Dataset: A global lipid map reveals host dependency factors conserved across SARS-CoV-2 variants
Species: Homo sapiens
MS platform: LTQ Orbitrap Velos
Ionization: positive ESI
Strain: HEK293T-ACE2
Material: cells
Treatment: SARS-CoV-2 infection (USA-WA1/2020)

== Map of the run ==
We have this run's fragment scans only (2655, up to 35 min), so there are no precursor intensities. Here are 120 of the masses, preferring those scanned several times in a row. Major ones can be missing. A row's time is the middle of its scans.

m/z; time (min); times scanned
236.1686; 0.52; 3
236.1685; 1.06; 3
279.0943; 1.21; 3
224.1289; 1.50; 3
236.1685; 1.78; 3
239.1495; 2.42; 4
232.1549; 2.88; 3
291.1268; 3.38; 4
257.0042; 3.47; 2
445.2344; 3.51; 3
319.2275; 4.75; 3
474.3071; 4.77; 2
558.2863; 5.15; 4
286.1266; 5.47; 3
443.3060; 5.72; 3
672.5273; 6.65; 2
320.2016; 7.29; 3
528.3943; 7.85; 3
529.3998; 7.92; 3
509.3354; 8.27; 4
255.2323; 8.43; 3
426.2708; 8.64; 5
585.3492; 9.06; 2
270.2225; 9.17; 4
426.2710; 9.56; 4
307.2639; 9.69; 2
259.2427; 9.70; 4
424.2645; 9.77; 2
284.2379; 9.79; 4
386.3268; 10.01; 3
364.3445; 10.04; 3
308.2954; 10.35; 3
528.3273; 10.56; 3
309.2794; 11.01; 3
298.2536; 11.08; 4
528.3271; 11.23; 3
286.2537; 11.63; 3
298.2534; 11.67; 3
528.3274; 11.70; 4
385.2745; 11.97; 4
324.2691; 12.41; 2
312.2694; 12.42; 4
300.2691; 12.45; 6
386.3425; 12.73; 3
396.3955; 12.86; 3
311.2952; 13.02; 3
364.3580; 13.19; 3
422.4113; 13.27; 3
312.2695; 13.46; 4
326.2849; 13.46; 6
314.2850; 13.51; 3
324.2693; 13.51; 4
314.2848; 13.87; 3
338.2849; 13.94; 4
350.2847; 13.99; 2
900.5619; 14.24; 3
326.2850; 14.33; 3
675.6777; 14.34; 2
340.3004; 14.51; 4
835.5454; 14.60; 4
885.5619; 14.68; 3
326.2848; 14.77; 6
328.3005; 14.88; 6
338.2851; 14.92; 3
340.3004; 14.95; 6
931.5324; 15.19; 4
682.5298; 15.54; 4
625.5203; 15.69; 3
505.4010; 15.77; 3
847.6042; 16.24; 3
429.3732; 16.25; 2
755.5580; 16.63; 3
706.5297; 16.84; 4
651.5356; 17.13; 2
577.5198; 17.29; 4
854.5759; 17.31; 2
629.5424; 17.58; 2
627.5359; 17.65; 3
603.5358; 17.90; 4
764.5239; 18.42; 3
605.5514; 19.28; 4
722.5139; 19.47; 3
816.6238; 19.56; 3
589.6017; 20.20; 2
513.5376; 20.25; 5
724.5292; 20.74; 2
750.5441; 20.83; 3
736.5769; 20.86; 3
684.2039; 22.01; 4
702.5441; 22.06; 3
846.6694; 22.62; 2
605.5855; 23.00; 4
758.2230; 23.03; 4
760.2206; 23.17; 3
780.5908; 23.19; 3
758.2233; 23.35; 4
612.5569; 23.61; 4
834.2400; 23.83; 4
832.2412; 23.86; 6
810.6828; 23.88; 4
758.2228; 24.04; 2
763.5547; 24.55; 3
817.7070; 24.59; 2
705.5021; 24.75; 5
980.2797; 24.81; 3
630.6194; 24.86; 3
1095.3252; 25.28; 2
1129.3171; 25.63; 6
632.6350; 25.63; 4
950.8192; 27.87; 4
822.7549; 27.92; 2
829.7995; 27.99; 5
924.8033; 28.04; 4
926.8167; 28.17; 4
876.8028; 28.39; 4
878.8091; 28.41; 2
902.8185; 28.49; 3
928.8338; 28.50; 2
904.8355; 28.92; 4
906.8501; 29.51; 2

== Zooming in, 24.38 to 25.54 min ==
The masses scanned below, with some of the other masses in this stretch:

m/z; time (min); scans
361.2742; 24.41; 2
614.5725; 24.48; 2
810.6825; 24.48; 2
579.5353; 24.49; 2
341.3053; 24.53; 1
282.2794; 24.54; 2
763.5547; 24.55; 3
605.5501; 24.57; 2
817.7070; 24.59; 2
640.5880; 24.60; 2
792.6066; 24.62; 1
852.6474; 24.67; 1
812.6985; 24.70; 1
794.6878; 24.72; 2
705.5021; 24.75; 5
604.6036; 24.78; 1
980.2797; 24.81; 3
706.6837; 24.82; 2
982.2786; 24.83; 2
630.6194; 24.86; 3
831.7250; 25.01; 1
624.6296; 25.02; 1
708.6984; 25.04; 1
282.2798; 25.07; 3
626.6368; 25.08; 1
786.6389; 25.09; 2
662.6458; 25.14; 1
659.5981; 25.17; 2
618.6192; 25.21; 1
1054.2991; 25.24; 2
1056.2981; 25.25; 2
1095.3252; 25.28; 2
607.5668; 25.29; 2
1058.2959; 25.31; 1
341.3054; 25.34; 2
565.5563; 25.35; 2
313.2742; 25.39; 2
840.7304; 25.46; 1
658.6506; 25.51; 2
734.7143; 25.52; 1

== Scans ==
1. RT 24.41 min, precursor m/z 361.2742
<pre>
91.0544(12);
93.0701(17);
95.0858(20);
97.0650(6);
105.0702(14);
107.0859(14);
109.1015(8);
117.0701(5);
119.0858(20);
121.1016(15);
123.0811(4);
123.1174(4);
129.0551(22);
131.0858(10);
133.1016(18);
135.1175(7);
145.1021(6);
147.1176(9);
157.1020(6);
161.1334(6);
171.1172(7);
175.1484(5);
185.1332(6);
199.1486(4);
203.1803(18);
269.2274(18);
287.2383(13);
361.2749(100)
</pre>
The ion is C23H37O3+. Estimated probability 1.00.
Annotated peaks: 361.2749 = precursor; 287.2383 = C20H31O+ (C3H6O2 lost); 269.2274 = C20H29+ (C3H8O3 lost); 203.1803 = C15H23+; 199.1486 = C15H19+; 185.1332 = C14H17+; 175.1484 = C13H19+; 171.1172 = C13H15+; 161.1334 = C12H17+; 157.1020 = C12H13+; 147.1176 = C11H15+; 145.1021 = C11H13+; 135.1175 = C10H15+; 133.1016 = C10H13+; 131.0858 = C10H11+; 129.0551 = C6H9O3+; 123.1174 = C9H15+; 123.0811 = C8H11O+; 121.1016 = C9H13+; 119.0858 = C9H11+; 117.0701 = C9H9+; 109.1015 = C8H13+; 107.0859 = C8H11+; 105.0702 = C8H9+; 97.0650 = C6H9O+; 95.0858 = C7H11+; 93.0701 = C7H9+; 91.0544 = C7H7+

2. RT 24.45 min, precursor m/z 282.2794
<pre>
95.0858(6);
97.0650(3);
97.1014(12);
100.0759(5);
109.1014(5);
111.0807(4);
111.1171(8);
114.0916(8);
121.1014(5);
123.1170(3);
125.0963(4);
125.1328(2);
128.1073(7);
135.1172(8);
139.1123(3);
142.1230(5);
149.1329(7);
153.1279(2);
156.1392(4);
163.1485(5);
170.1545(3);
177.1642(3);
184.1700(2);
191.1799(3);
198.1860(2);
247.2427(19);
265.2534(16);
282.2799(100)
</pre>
Lipid FA 18:1 amide (C18H35NO, [M+H]+), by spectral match. Double-bond position and branching are not determined. (fatty acid amide).
Annotated peaks: 282.2799 = precursor; 265.2534 = C18H33O+ (NH3 lost); 247.2427 = C18H31+ (H2O + NH3 lost); 198.1860 = C12H24NO+ (C6H12 lost); 184.1700 = C11H22NO+ (C7H14 lost); 170.1545 = C10H20NO+; 156.1392 = C9H18NO+; 153.1279 = C10H17O+; 149.1329 = C11H17+; 142.1230 = C8H16NO+; 139.1123 = C9H15O+; 135.1172 = C10H15+; 128.1073 = C7H14NO+; 125.1328 = C9H17+; 125.0963 = C8H13O+; 123.1170 = C9H15+; 121.1014 = C9H13+; 114.0916 = C6H12NO+; 111.1171 = C8H15+; 111.0807 = C7H11O+; 109.1014 = C8H13+; 100.0759 = C5H10NO+; 97.1014 = C7H13+; 97.0650 = C6H9O+; 95.0858 = C7H11+

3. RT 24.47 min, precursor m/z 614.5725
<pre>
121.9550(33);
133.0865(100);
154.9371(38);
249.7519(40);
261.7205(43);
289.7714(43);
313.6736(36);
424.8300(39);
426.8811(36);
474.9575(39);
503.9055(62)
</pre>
Best ion formula, uncertain: C37H76NO5+. This scan alone may not settle the call.

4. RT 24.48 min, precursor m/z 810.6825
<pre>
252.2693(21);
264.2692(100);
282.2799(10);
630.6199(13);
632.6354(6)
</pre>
[M+H]+ of HexCer 18:1;O2/24:1, C48H91NO8 (rule-based lipid annotation).
Annotated peaks: 632.6354 = C42H82NO2+; 630.6199 = C42H80NO2+; 282.2799 = C18H36NO+; 264.2692 = C18H34N+; 252.2693 = C17H34N+

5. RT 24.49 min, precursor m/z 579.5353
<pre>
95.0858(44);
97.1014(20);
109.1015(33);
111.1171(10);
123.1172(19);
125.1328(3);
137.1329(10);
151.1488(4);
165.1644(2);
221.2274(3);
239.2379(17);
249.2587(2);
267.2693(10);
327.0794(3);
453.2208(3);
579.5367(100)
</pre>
The ion is C37H71O4+. Estimated probability 1.00. Class: Glycerolipids.
Annotated peaks: 579.5367 = precursor; 267.2693 = C18H35O+; 249.2587 = C18H33+; 239.2379 = C16H31O+; 221.2274 = C16H29+; 165.1644 = C12H21+; 151.1488 = C11H19+; 137.1329 = C10H17+; 125.1328 = C9H17+; 123.1172 = C9H15+; 111.1171 = C8H15+; 109.1015 = C8H13+; 97.1014 = C7H13+; 95.0858 = C7H11+

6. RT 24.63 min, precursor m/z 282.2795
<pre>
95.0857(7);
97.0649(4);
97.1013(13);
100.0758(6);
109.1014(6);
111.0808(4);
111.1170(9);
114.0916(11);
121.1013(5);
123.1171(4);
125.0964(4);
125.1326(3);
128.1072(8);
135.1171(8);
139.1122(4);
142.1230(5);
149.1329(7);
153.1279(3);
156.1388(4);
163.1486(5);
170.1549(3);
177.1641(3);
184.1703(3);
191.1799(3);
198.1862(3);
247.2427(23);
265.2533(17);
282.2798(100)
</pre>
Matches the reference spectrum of FA 18:1 amide: C18H35NO, ion [M+H]+. The chain is known only by its carbons and double bonds. (fatty acid amide).
Annotated peaks: 282.2798 = precursor; 265.2533 = C18H33O+ (NH3 lost); 247.2427 = C18H31+ (H2O + NH3 lost); 198.1862 = C12H24NO+ (C6H12 lost); 184.1703 = C11H22NO+ (C7H14 lost); 170.1549 = C10H20NO+; 156.1388 = C9H18NO+; 153.1279 = C10H17O+; 149.1329 = C11H17+; 142.1230 = C8H16NO+; 139.1122 = C9H15O+; 135.1171 = C10H15+; 128.1072 = C7H14NO+; 125.1326 = C9H17+; 125.0964 = C8H13O+; 123.1171 = C9H15+; 121.1013 = C9H13+; 114.0916 = C6H12NO+; 111.1170 = C8H15+; 111.0808 = C7H11O+; 109.1014 = C8H13+; 100.0758 = C5H10NO+; 97.1013 = C7H13+; 97.0649 = C6H9O+; 95.0857 = C7H11+

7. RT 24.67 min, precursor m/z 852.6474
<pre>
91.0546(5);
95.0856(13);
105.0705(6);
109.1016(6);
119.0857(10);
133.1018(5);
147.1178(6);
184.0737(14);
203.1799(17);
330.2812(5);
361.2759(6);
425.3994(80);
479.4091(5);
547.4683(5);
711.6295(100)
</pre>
The ion is C49H91NO8P+. Estimated probability 0.99. Class: Glycerophospholipids.
Annotated peaks: 711.6295 = C47H83O4+; 479.4091 = C30H55O4+; 425.3994 = C27H53O3+; 361.2759 = C23H37O3+; 203.1799 = C15H23+; 184.0737 = C5H15NO4P+; 147.1178 = C11H15+; 133.1018 = C10H13+; 119.0857 = C9H11+; 109.1016 = C8H13+; 105.0705 = C8H9+; 95.0856 = C7H11+; 91.0546 = C7H7+

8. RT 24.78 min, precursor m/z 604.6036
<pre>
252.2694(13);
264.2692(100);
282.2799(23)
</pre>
The ion is C40H78NO2+. Estimated probability 1.00. Class: Sphingolipids.
Annotated peaks: 282.2799 = C18H36NO+; 264.2692 = C18H34N+; 252.2694 = C17H34N+

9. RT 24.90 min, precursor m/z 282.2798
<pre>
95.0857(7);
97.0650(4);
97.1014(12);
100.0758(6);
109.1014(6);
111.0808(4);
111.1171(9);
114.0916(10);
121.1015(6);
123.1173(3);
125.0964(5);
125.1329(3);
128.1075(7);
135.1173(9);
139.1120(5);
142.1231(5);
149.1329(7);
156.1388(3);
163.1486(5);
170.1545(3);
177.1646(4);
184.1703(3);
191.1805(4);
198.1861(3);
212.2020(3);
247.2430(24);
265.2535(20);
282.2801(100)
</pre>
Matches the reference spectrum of FA 18:1 amide: C18H35NO, ion [M+H]+. (fatty acid amide).
Annotated peaks: 282.2801 = precursor; 265.2535 = C18H33O+ (NH3 lost); 247.2430 = C18H31+ (H2O + NH3 lost); 212.2020 = C13H26NO+ (C5H10 lost); 198.1861 = C12H24NO+ (C6H12 lost); 184.1703 = C11H22NO+ (C7H14 lost); 170.1545 = C10H20NO+; 156.1388 = C9H18NO+; 149.1329 = C11H17+; 142.1231 = C8H16NO+; 139.1120 = C9H15O+; 135.1173 = C10H15+; 128.1075 = C7H14NO+; 125.1329 = C9H17+; 125.0964 = C8H13O+; 123.1173 = C9H15+; 121.1015 = C9H13+; 114.0916 = C6H12NO+; 111.1171 = C8H15+; 111.0808 = C7H11O+; 109.1014 = C8H13+; 100.0758 = C5H10NO+; 97.1014 = C7H13+; 97.0650 = C6H9O+; 95.0857 = C7H11+

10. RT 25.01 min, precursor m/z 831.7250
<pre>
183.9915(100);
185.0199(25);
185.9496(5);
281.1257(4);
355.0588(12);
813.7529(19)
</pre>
A weak lead: PE-Cer 46:1;O2, C48H97N2O6P, [M+H]+. What was isolated is the M+2 isotope of that ion. Estimated probability 0.56.

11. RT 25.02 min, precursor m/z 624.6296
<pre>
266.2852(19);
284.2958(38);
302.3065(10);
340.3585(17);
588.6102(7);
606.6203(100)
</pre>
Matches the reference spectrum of Cer 40:0;O2: C40H81NO3, ion [M+H]+. Only the total of carbons and double bonds is known.
Annotated peaks: 606.6203 = C40H80NO2+ (H2O lost); 588.6102 = C40H78NO+ (2 H2O lost); 340.3585 = C22H46NO+; 302.3065 = C18H40NO2+; 284.2958 = C18H38NO+; 266.2852 = C18H36N+

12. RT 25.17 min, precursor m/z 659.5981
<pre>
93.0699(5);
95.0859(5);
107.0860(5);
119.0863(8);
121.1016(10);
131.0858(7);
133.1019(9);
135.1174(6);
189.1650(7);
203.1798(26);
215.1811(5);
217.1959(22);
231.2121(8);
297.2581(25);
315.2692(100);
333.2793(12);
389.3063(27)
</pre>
The ion is C43H79O4+. Estimated probability 1.00. Class: Glycerolipids.
Annotated peaks: 389.3063 = C25H41O3+; 333.2793 = C22H37O2+; 315.2692 = C22H35O+; 297.2581 = C22H33+; 231.2121 = C17H27+; 217.1959 = C16H25+; 203.1798 = C15H23+; 189.1650 = C14H21+; 135.1174 = C10H15+; 133.1019 = C10H13+; 131.0858 = C10H11+; 121.1016 = C9H13+; 119.0863 = C9H11+; 107.0860 = C8H11+; 95.0859 = C7H11+; 93.0699 = C7H9+

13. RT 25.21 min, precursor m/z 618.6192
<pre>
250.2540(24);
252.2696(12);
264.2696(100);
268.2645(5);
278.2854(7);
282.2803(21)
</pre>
Fragments are those of a ceramide. Mass fits Cer 18:1;O2/23:0, C41H81NO3, as [M+H-H2O]+. Double-bond positions are not determined.
Annotated peaks: 282.2803 = C18H36NO+; 278.2854 = C19H36N+; 268.2645 = C17H34NO+; 264.2696 = C18H34N+; 252.2696 = C17H34N+; 250.2540 = C17H32N+

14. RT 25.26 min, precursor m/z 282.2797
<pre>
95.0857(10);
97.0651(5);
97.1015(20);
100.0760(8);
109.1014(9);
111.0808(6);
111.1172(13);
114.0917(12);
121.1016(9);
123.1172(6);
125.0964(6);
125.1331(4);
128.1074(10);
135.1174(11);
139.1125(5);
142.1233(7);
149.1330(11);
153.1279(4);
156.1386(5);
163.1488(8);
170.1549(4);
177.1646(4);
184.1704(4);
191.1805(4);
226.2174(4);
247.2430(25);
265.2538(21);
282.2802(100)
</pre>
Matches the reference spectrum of FA 18:1 amide: C18H35NO, ion [M+H]+. The chain is known only by its carbons and double bonds. Compound class: fatty acid amide.
Annotated peaks: 282.2802 = precursor; 265.2538 = C18H33O+ (NH3 lost); 247.2430 = C18H31+ (H2O + NH3 lost); 226.2174 = C14H28NO+ (C4H8 lost); 184.1704 = C11H22NO+ (C7H14 lost); 170.1549 = C10H20NO+; 156.1386 = C9H18NO+; 153.1279 = C10H17O+; 149.1330 = C11H17+; 142.1233 = C8H16NO+; 139.1125 = C9H15O+; 135.1174 = C10H15+; 128.1074 = C7H14NO+; 125.1331 = C9H17+; 125.0964 = C8H13O+; 123.1172 = C9H15+; 121.1016 = C9H13+; 114.0917 = C6H12NO+; 111.1172 = C8H15+; 111.0808 = C7H11O+; 109.1014 = C8H13+; 100.0760 = C5H10NO+; 97.1015 = C7H13+; 97.0651 = C6H9O+; 95.0857 = C7H11+

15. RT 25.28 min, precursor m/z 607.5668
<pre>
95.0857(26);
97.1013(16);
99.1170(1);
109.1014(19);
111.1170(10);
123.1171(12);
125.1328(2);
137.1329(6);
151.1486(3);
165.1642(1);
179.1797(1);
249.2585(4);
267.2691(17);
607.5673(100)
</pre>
The ion is C39H75O4+. Estimated probability 1.00.
Annotated peaks: 607.5673 = precursor; 267.2691 = C18H35O+; 249.2585 = C18H33+; 179.1797 = C13H23+; 165.1642 = C12H21+; 151.1486 = C11H19+; 137.1329 = C10H17+; 125.1328 = C9H17+; 123.1171 = C9H15+; 111.1170 = C8H15+; 109.1014 = C8H13+; 99.1170 = C7H15+; 97.1013 = C7H13+; 95.0857 = C7H11+

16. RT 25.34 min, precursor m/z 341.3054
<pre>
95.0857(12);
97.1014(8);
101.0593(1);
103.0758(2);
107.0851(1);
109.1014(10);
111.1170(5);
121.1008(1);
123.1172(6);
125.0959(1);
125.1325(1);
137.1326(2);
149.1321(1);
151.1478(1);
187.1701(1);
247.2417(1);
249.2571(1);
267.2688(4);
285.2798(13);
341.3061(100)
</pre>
The ion is C21H41O3+. Estimated probability 1.00. Class: Glycerolipids.
Annotated peaks: 341.3061 = precursor; 285.2798 = C18H37O2+ (C3H4O lost); 267.2688 = C18H35O+ (C3H6O2 lost); 187.1701 = C11H23O2+; 151.1478 = C11H19+; 149.1321 = C11H17+; 137.1326 = C10H17+; 125.1325 = C9H17+; 125.0959 = C8H13O+; 123.1172 = C9H15+; 121.1008 = C9H13+; 111.1170 = C8H15+; 109.1014 = C8H13+; 107.0851 = C8H11+; 103.0758 = C5H11O2+; 101.0593 = C5H9O2+; 97.1014 = C7H13+; 95.0857 = C7H11+

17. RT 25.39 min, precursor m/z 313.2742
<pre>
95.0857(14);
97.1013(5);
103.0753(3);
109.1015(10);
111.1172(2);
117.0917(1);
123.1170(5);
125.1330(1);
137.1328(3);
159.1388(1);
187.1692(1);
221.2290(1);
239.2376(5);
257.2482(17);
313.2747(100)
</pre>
The ion is C19H37O3+. Estimated probability 1.00. Class: Glycerolipids.
Annotated peaks: 313.2747 = precursor; 257.2482 = C16H33O2+ (C3H4O lost); 239.2376 = C16H31O+ (C3H6O2 lost); 187.1692 = C11H23O2+; 159.1388 = C9H19O2+; 137.1328 = C10H17+; 125.1330 = C9H17+; 123.1170 = C9H15+; 117.0917 = C6H13O2+; 111.1172 = C8H15+; 109.1015 = C8H13+; 103.0753 = C5H11O2+; 97.1013 = C7H13+; 95.0857 = C7H11+

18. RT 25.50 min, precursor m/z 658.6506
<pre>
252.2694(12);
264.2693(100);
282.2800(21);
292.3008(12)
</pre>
ceramide; Cer 18:1;O2/26:1; C44H85NO3; [M+H-H2O]+.
Annotated peaks: 292.3008 = C20H38N+; 282.2800 = C18H36NO+; 264.2693 = C18H34N+; 252.2694 = C17H34N+

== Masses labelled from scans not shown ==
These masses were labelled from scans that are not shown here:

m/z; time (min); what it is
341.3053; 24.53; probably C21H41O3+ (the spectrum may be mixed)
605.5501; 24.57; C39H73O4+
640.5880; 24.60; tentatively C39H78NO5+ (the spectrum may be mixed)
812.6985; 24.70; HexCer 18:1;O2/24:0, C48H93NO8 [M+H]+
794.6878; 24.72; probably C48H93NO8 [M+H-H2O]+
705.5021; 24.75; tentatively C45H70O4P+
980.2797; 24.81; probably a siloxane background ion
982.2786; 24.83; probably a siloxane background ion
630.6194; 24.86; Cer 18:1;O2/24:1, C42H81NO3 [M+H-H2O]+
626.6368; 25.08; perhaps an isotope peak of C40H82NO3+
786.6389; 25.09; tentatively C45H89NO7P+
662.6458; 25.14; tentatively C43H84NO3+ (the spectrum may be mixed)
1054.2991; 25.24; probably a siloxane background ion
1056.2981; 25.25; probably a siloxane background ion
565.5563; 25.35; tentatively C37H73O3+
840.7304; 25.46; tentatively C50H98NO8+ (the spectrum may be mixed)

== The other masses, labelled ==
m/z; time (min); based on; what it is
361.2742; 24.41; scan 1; C23H37O3+
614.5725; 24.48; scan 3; tentatively C37H76NO5+
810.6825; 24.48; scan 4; HexCer 18:1;O2/24:1, C48H91NO8 [M+H]+
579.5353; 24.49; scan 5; C37H71O4+
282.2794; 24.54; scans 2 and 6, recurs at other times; putatively FA 18:1 amide, C18H35NO [M+H]+, usually a lab contaminant (perhaps background, or a peak's tail)
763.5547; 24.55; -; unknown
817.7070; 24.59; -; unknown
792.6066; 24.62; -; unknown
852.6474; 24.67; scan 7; C49H91NO8P+
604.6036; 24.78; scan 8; C40H78NO2+
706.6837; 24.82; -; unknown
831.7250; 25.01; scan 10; perhaps an isotope peak of C48H98N2O6P+
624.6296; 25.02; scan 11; putatively Cer 40:0;O2, C40H81NO3 [M+H]+
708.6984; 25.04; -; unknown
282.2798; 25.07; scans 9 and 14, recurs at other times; putatively FA 18:1 amide, C18H35NO [M+H]+, usually a lab contaminant (perhaps background, or a peak's tail)
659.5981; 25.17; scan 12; C43H79O4+
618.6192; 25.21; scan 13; Cer 18:1;O2/23:0, C41H81NO3 [M+H-H2O]+
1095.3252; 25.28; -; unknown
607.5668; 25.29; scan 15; C39H75O4+
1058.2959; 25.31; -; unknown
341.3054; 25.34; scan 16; C21H41O3+
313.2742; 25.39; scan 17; C19H37O3+
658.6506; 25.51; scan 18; Cer 18:1;O2/26:1, C44H85NO3 [M+H-H2O]+
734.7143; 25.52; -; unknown